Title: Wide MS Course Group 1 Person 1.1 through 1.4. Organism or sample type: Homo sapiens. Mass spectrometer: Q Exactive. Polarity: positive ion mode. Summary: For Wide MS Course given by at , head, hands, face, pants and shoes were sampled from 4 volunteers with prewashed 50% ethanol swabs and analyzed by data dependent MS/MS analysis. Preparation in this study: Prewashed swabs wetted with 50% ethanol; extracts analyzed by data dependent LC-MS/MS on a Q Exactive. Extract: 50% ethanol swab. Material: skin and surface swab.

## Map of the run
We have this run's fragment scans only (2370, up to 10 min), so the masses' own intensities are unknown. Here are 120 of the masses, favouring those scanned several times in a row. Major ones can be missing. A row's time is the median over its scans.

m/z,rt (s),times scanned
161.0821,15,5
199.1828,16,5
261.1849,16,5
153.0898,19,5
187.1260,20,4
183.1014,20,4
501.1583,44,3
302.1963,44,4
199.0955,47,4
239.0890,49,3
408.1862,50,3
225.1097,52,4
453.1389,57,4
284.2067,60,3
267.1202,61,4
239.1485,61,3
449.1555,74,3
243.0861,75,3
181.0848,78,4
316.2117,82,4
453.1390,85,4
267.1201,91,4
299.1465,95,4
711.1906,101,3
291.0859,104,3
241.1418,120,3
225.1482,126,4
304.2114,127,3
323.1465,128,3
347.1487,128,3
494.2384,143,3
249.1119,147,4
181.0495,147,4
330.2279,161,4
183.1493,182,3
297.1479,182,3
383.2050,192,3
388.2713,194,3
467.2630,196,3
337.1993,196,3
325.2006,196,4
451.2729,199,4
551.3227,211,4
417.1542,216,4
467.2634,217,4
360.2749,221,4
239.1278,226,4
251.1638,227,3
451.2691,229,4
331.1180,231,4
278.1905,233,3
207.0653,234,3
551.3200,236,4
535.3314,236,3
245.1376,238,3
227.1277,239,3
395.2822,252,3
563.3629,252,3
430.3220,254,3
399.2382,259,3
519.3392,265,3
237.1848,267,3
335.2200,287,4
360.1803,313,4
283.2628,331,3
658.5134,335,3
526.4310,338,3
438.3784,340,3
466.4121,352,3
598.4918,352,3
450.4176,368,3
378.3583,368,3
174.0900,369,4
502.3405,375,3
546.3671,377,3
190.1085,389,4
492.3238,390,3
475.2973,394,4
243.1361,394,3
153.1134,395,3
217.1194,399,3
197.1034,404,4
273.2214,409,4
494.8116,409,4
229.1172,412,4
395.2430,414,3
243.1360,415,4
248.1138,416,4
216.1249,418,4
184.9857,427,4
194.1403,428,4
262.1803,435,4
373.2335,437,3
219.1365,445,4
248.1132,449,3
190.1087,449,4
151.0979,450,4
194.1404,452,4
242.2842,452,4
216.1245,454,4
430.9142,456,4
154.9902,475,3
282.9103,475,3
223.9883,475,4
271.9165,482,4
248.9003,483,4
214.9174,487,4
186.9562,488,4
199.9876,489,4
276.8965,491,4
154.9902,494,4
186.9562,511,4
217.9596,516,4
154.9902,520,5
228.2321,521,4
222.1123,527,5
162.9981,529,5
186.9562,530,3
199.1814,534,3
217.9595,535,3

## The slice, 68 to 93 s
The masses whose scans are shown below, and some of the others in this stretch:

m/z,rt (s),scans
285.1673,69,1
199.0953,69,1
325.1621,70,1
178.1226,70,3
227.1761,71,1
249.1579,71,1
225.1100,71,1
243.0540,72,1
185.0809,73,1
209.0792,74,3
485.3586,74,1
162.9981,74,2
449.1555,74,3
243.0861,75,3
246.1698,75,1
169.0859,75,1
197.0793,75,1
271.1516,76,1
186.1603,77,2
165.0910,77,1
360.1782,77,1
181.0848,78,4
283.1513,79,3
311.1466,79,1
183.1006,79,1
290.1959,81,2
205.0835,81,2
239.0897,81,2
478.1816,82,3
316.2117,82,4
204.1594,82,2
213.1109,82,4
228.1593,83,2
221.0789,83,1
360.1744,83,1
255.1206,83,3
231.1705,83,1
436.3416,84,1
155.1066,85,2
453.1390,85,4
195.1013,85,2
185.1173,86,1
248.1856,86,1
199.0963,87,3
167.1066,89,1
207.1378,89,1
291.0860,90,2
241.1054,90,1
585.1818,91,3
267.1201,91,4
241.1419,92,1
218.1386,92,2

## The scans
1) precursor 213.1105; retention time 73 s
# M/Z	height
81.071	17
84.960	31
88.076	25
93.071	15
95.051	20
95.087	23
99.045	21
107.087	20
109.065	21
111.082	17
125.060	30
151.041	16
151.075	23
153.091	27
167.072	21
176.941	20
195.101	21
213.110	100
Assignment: Ion formula probably C9H18NaO4+. A better scan would help confirm this.

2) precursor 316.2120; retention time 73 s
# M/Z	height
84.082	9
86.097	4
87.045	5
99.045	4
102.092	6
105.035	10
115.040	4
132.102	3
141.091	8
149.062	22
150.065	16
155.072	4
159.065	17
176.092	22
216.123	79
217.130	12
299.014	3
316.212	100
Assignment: Ion C16H30NO5+, likely [M+H]+ of C16H29NO5; structure open. A better scan would help confirm this.
Assigned peaks: m/z 316.212 C16H30NO5+ precursor; m/z 216.123 C10H18NO4+ loss of C6H12O; m/z 176.092 C7H14NO4+ loss of C9H16O; m/z 159.065 C7H11O4+ loss of C9H19NO; m/z 141.091 C8H13O2+ loss of C8H17NO3; m/z 132.102 C6H14NO2+ loss of C10H16O3; m/z 102.092 C5H12NO+; m/z 87.045 C4H7O2+; m/z 86.097 C5H12N+; m/z 84.082 C5H10N+
Candidates for C16H29NO5 [M+H]+, with the chance of each: COC(=O)CCC(=O)OCCN1C(C)(C)CC(O)CC1(C)C, p=44%; C=C(CC(=O)OC)OOCCN1C(C)(C)CC(O)CC1(C)C, p=5%; COC(=O)CCC(=O)OCCN1C(C)(C)CCC(O)C1(C)C, p=3%; not listed, p=48%

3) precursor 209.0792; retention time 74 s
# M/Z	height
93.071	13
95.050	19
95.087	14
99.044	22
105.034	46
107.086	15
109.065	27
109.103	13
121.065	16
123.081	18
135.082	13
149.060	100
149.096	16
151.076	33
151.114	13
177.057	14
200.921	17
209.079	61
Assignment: Ion formula probably C9H14NaO4+. This spectrum alone may not be enough to confirm it.
Assigned peaks: m/z 209.079 C9H14NaO4+ precursor; m/z 151.076 C9H11O2+; m/z 149.060 C9H9O2+; m/z 121.065 C8H9O+; m/z 109.065 C7H9O+ loss of C2H5NaO3; m/z 107.086 C8H11+ loss of CH3NaO4; m/z 105.034 C7H5O+; m/z 99.044 C5H7O2+ loss of C4H7NaO2; m/z 95.050 C6H7O+ loss of C3H7NaO3

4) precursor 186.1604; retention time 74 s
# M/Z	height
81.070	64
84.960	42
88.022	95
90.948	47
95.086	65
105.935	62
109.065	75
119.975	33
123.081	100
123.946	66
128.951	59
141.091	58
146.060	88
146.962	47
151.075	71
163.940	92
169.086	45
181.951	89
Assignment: By mass alone: 95.086 C7H11+, 81.070 C6H9+. No formula scored well. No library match.

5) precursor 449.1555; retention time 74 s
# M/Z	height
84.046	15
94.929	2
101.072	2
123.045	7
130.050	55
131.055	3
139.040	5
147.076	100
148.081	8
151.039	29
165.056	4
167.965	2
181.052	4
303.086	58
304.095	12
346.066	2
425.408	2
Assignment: Ion C21H25N2O9+, likely [M+H]+ of C21H24N2O9; structure open.
Assigned peaks: m/z 304.095 C16H16O6+•; m/z 303.086 C16H15O6+ loss of C5H10N2O3; m/z 151.039 C8H7O3+; m/z 147.076 C5H11N2O3+; m/z 130.050 C5H8NO3+; m/z 123.045 C7H7O2+
Candidates for C21H24N2O9 [M+H]+, with the chance of each: NC(=O)CCC(NCc1c(O)cc(O)c2c1OC(c1ccc(O)c(O)c1)C(O)C2)C(=O)O (in silico), p=15%; not listed, p=85%

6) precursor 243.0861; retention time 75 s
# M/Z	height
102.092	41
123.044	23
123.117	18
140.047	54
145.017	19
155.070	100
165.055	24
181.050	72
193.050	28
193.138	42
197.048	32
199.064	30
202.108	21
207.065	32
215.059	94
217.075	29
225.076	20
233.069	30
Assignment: Tentatively 2,3-dihydroxy-1-(4-hydroxy-3,5-dimethoxyphenyl)propan-1-one, COc1cc(C(=O)C(O)CO)cc(OC)c1O (C11H14O6, [M+H]+).

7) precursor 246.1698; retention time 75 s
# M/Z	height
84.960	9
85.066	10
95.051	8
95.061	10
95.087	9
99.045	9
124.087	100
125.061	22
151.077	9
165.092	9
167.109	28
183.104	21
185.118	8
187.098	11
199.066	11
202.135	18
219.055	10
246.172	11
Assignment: Ion formula probably C12H24NO4+. A better scan would help confirm this.

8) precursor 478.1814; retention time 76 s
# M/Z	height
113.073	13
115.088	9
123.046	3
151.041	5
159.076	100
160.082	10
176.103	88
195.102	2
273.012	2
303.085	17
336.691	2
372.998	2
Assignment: By mass alone: 159.076 C6H11N2O3+. Ranked ion formulas (unconfirmed): C22H28N3O9+, score 0.38. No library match.

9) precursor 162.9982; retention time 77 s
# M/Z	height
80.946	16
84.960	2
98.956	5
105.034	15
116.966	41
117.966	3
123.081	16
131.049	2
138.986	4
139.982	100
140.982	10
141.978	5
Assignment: Likely inorganic or metal-containing ion.

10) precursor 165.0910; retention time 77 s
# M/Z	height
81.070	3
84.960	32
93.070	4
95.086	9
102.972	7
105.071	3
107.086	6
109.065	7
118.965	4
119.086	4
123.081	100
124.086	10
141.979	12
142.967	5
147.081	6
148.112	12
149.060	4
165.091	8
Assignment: Ion C10H13O2+, likely [M+H]+ of C10H12O2; structure open.
Assigned peaks: m/z 165.091 C10H13O2+ precursor; m/z 147.081 C10H11O+ loss of H2O; m/z 119.086 C9H11+ loss of CH2O2; m/z 109.065 C7H9O+ loss of C3H4O; m/z 107.086 C8H11+ loss of C2H2O2; m/z 95.086 C7H11+ loss of C3H2O2; m/z 93.070 C7H9+ loss of C3H4O2

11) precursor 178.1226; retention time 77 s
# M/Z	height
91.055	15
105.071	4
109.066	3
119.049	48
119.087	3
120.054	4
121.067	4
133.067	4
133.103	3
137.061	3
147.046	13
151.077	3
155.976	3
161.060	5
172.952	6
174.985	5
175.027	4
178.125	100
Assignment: Neutral losses: C3H9N to 119.049. By mass alone: 91.055 C7H7+. No formula scored well. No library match.

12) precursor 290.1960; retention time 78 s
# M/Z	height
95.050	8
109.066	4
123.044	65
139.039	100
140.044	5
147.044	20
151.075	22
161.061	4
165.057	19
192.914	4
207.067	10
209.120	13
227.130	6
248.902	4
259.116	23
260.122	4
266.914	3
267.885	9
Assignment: No formula scored well. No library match.

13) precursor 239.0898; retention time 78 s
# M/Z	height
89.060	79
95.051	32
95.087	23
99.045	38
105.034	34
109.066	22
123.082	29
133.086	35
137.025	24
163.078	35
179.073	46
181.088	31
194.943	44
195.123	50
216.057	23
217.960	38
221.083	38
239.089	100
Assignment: Ion formula probably C10H16NaO5+. Another ion of the same compound would help confirm this.

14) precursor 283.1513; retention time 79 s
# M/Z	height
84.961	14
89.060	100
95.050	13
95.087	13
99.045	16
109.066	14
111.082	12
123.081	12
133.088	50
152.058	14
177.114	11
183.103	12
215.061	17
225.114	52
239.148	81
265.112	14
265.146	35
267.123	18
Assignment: By mass alone: 89.060 C4H9O2+. No formula scored well. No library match.

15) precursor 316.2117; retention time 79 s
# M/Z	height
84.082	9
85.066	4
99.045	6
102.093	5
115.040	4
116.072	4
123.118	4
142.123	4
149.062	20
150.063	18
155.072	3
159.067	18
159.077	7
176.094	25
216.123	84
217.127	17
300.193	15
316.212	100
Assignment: Ion C16H30NO5+, likely [M+H]+ of C16H29NO5; structure open. A better scan would help confirm this.
Assigned peaks: m/z 316.212 C16H30NO5+ precursor; m/z 216.123 C10H18NO4+ loss of C6H12O; m/z 159.067 C10H9NO+•; m/z 142.123 C8H16NO+ loss of C8H14O4; m/z 99.045 C5H7O2+; m/z 85.066 C5H9O+
Candidates for C16H29NO5 [M+H]+, with the chance of each: COC(=O)CCC(=O)OCCN1C(C)(C)CC(O)CC1(C)C, p=44%; C=C(CC(=O)OC)OOCCN1C(C)(C)CC(O)CC1(C)C, p=5%; COC(=O)CCC(=O)OCCN1C(C)(C)CCC(O)C1(C)C, p=3%; not listed, p=48%

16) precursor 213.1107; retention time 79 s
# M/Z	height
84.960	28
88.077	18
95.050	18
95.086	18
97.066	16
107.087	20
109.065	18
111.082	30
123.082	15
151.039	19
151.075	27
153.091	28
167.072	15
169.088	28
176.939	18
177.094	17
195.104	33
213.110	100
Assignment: Neutral losses: C2H4O2 to 153.091. By mass alone: 109.065 C7H9O+, 95.086 C7H11+. No formula scored well. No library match.

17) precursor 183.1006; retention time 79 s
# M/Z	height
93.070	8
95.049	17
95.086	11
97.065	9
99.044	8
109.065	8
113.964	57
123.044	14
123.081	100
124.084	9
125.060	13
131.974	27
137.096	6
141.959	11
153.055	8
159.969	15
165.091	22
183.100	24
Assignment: Ion C10H15O3+, likely [M+H]+ of C10H14O3; structure open.
Assigned peaks: m/z 183.100 C10H15O3+ precursor; m/z 165.091 C10H13O2+ loss of H2O; m/z 153.055 C8H9O3+ loss of C2H6; m/z 137.096 C9H13O+ loss of CH2O2; m/z 125.060 C7H9O2+ loss of C3H6O; m/z 123.044 C7H7O2+ loss of C3H8O; m/z 109.065 C7H9O+ loss of C3H6O2; m/z 99.044 C5H7O2+ loss of C5H8O; m/z 97.065 C6H9O+ loss of C4H6O2; m/z 95.086 C7H11+ loss of C3H4O3; m/z 95.049 C6H7O+ loss of C4H8O2; m/z 93.070 C7H9+ loss of C3H6O3

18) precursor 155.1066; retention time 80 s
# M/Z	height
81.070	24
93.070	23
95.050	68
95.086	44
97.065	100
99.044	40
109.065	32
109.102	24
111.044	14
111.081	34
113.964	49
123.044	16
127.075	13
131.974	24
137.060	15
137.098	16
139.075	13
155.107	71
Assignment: Ion C9H15O2+, likely [M+H]+ of C9H14O2; structure open.
Assigned peaks: m/z 155.107 C9H15O2+ precursor; m/z 139.075 C8H11O2+ loss of CH4; m/z 127.075 C7H11O2+ loss of C2H4; m/z 111.081 C7H11O+ loss of C2H4O; m/z 111.044 C6H7O2+ loss of C3H8; m/z 109.102 C8H13+ loss of CH2O2; m/z 109.065 C7H9O+ loss of C2H6O; m/z 99.044 C5H7O2+ loss of C4H8; m/z 97.065 C6H9O+ loss of C3H6O; m/z 95.086 C7H11+ loss of C2H4O2; m/z 95.050 C6H7O+ loss of C3H8O; m/z 93.070 C7H9+ loss of C2H6O2; m/z 81.070 C6H9+ loss of C3H6O2

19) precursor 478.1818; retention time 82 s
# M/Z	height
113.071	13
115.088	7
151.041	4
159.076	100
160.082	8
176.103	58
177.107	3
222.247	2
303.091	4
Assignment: By mass alone: 159.076 C6H11N2O3+, 113.071 C5H9N2O+. No formula scored well. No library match.

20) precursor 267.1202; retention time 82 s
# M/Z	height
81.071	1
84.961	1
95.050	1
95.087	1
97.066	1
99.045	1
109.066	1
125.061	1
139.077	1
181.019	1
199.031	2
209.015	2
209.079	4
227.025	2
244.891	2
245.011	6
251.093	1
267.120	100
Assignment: Ion formula probably C12H20NaO5+. A better scan would help confirm this.

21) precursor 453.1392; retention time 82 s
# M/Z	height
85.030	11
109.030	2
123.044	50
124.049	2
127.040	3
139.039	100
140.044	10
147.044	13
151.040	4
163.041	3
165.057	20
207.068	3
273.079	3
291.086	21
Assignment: Tentatively Catechin 7-O-glucopyranoside, OCC1OC(Oc2cc(O)c3c(c2)OC(c2ccc(O)c(O)c2)C(O)C3)C(O)C(O)C1O or a related isomer (C21H24O11, [M+H]+). Class: Flavonoids.
Assigned peaks: m/z 291.086 C15H15O6+ loss of C6H10O5; m/z 147.044 C9H7O2+; m/z 139.039 C7H7O3+; m/z 123.044 C7H7O2+

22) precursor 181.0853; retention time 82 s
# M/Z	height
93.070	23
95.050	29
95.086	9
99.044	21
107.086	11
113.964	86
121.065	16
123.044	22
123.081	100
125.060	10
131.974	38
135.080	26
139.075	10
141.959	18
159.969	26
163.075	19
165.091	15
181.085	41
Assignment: Ion formula probably C10H13O3+.
Assigned peaks: m/z 181.085 C10H13O3+ precursor; m/z 163.075 C10H11O2+ loss of H2O; m/z 139.075 C8H11O2+ loss of C2H2O; m/z 125.060 C7H9O2+ loss of C3H4O; m/z 123.044 C7H7O2+ loss of C3H6O; m/z 121.065 C8H9O+ loss of C2H4O2; m/z 107.086 C8H11+ loss of C2H2O3; m/z 99.044 C5H7O2+ loss of C5H6O; m/z 95.086 C7H11+ loss of C3H2O3; m/z 95.050 C6H7O+ loss of C4H6O2; m/z 93.070 C7H9+ loss of C3H4O3

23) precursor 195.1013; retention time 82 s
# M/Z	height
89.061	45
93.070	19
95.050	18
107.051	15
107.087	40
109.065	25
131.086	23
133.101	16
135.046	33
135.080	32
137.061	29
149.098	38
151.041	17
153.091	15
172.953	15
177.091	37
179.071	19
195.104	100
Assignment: Neutral losses: H2O to 177.091, C2H2O to 153.091, CH2O2 + H2O to 131.086. By mass alone: 133.101 C10H13+, 131.086 C10H11+, 109.065 C7H9O+, 95.050 C6H7O+, 93.070 C7H9+. No formula scored well. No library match.

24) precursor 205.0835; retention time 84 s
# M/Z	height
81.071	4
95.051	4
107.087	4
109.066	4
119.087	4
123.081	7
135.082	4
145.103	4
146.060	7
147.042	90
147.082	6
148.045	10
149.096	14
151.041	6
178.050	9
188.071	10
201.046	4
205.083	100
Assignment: Ion C10H14NaO3+, likely [M+Na]+ of C10H14O3; structure open. Another ion of the same compound would help confirm this.
Assigned peaks: m/z 205.083 C10H14NaO3+ precursor; m/z 147.042 C7H8NaO2+ loss of C3H6O

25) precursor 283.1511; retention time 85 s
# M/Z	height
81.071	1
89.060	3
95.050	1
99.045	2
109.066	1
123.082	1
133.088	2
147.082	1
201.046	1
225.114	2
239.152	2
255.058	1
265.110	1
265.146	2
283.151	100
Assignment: Ion formula probably C13H24NaO5+. A better scan would help confirm this.

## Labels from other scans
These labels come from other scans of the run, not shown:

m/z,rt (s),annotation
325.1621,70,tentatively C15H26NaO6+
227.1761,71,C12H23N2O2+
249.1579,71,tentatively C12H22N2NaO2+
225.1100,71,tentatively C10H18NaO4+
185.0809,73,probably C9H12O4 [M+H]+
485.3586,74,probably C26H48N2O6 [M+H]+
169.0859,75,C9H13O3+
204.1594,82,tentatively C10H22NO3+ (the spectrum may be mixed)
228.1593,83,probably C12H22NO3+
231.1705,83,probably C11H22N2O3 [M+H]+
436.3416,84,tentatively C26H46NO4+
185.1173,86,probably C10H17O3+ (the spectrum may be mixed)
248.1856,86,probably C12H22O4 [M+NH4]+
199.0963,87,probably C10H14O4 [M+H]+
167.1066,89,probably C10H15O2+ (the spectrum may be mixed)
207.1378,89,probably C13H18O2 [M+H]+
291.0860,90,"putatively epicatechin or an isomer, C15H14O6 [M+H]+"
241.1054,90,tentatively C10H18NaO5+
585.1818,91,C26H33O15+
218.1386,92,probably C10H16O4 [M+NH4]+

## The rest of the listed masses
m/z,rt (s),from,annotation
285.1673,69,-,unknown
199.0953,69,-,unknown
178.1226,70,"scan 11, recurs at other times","unknown (perhaps background, or a peak's tail)"
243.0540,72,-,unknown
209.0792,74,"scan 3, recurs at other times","tentatively C9H14NaO4+ (perhaps background, or a peak's tail)"
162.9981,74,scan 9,probably an inorganic or metal-containing ion
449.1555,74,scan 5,probably C21H24N2O9 [M+H]+
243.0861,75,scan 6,"tentatively 2,3-dihydroxy-1-(4-hydroxy-3,5-dimethoxyphenyl)propan-1-one, C11H14O6 [M+H]+"
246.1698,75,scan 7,tentatively C12H24NO4+
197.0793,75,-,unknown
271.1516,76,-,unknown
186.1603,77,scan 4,unknown
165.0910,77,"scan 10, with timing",probably [M+H-H2O]+ of the molecule that gives 205.0835 (C10H14O3)
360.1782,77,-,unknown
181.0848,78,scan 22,tentatively C10H13O3+
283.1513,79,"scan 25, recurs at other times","tentatively C13H24NaO5+ (perhaps background, or a peak's tail)"
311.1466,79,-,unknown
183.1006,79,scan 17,probably C10H14O3 [M+H]+
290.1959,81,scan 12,unknown
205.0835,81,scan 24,probably C10H14O3 [M+Na]+
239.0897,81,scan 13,tentatively C10H16NaO5+
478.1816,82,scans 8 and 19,unknown
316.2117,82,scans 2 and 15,probably C16H29NO5 [M+H]+
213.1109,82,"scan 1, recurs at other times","tentatively C9H18NaO4+ (perhaps background, or a peak's tail)"
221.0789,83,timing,probably [M+Na]+ of the molecule that gives 199.0963 (C10H14O4)
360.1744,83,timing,probably [M+2Na-H]+ of the molecule that gives 316.2117 (C16H29NO5)
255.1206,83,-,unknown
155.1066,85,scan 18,probably C9H14O2 [M+H]+
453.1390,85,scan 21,"tentatively Catechin 7-O-glucopyranoside or an isomer, C21H24O11 [M+H]+"
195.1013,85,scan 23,unknown
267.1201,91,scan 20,tentatively C12H20NaO5+
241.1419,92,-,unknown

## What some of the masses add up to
- At 81 s, 2 masses probably come from one molecule, C10H14O3: 205.0835 [M+Na]+ and 165.0910 [M+H-H2O]+.
- At 82 s, 2 masses probably come from one molecule, C16H29NO5: 316.2117 [M+H]+ and 360.1744 [M+2Na-H]+.
- At 87 s, 2 masses probably come from one molecule, C10H14O4: 199.0963 [M+H]+ and 221.0789 [M+Na]+.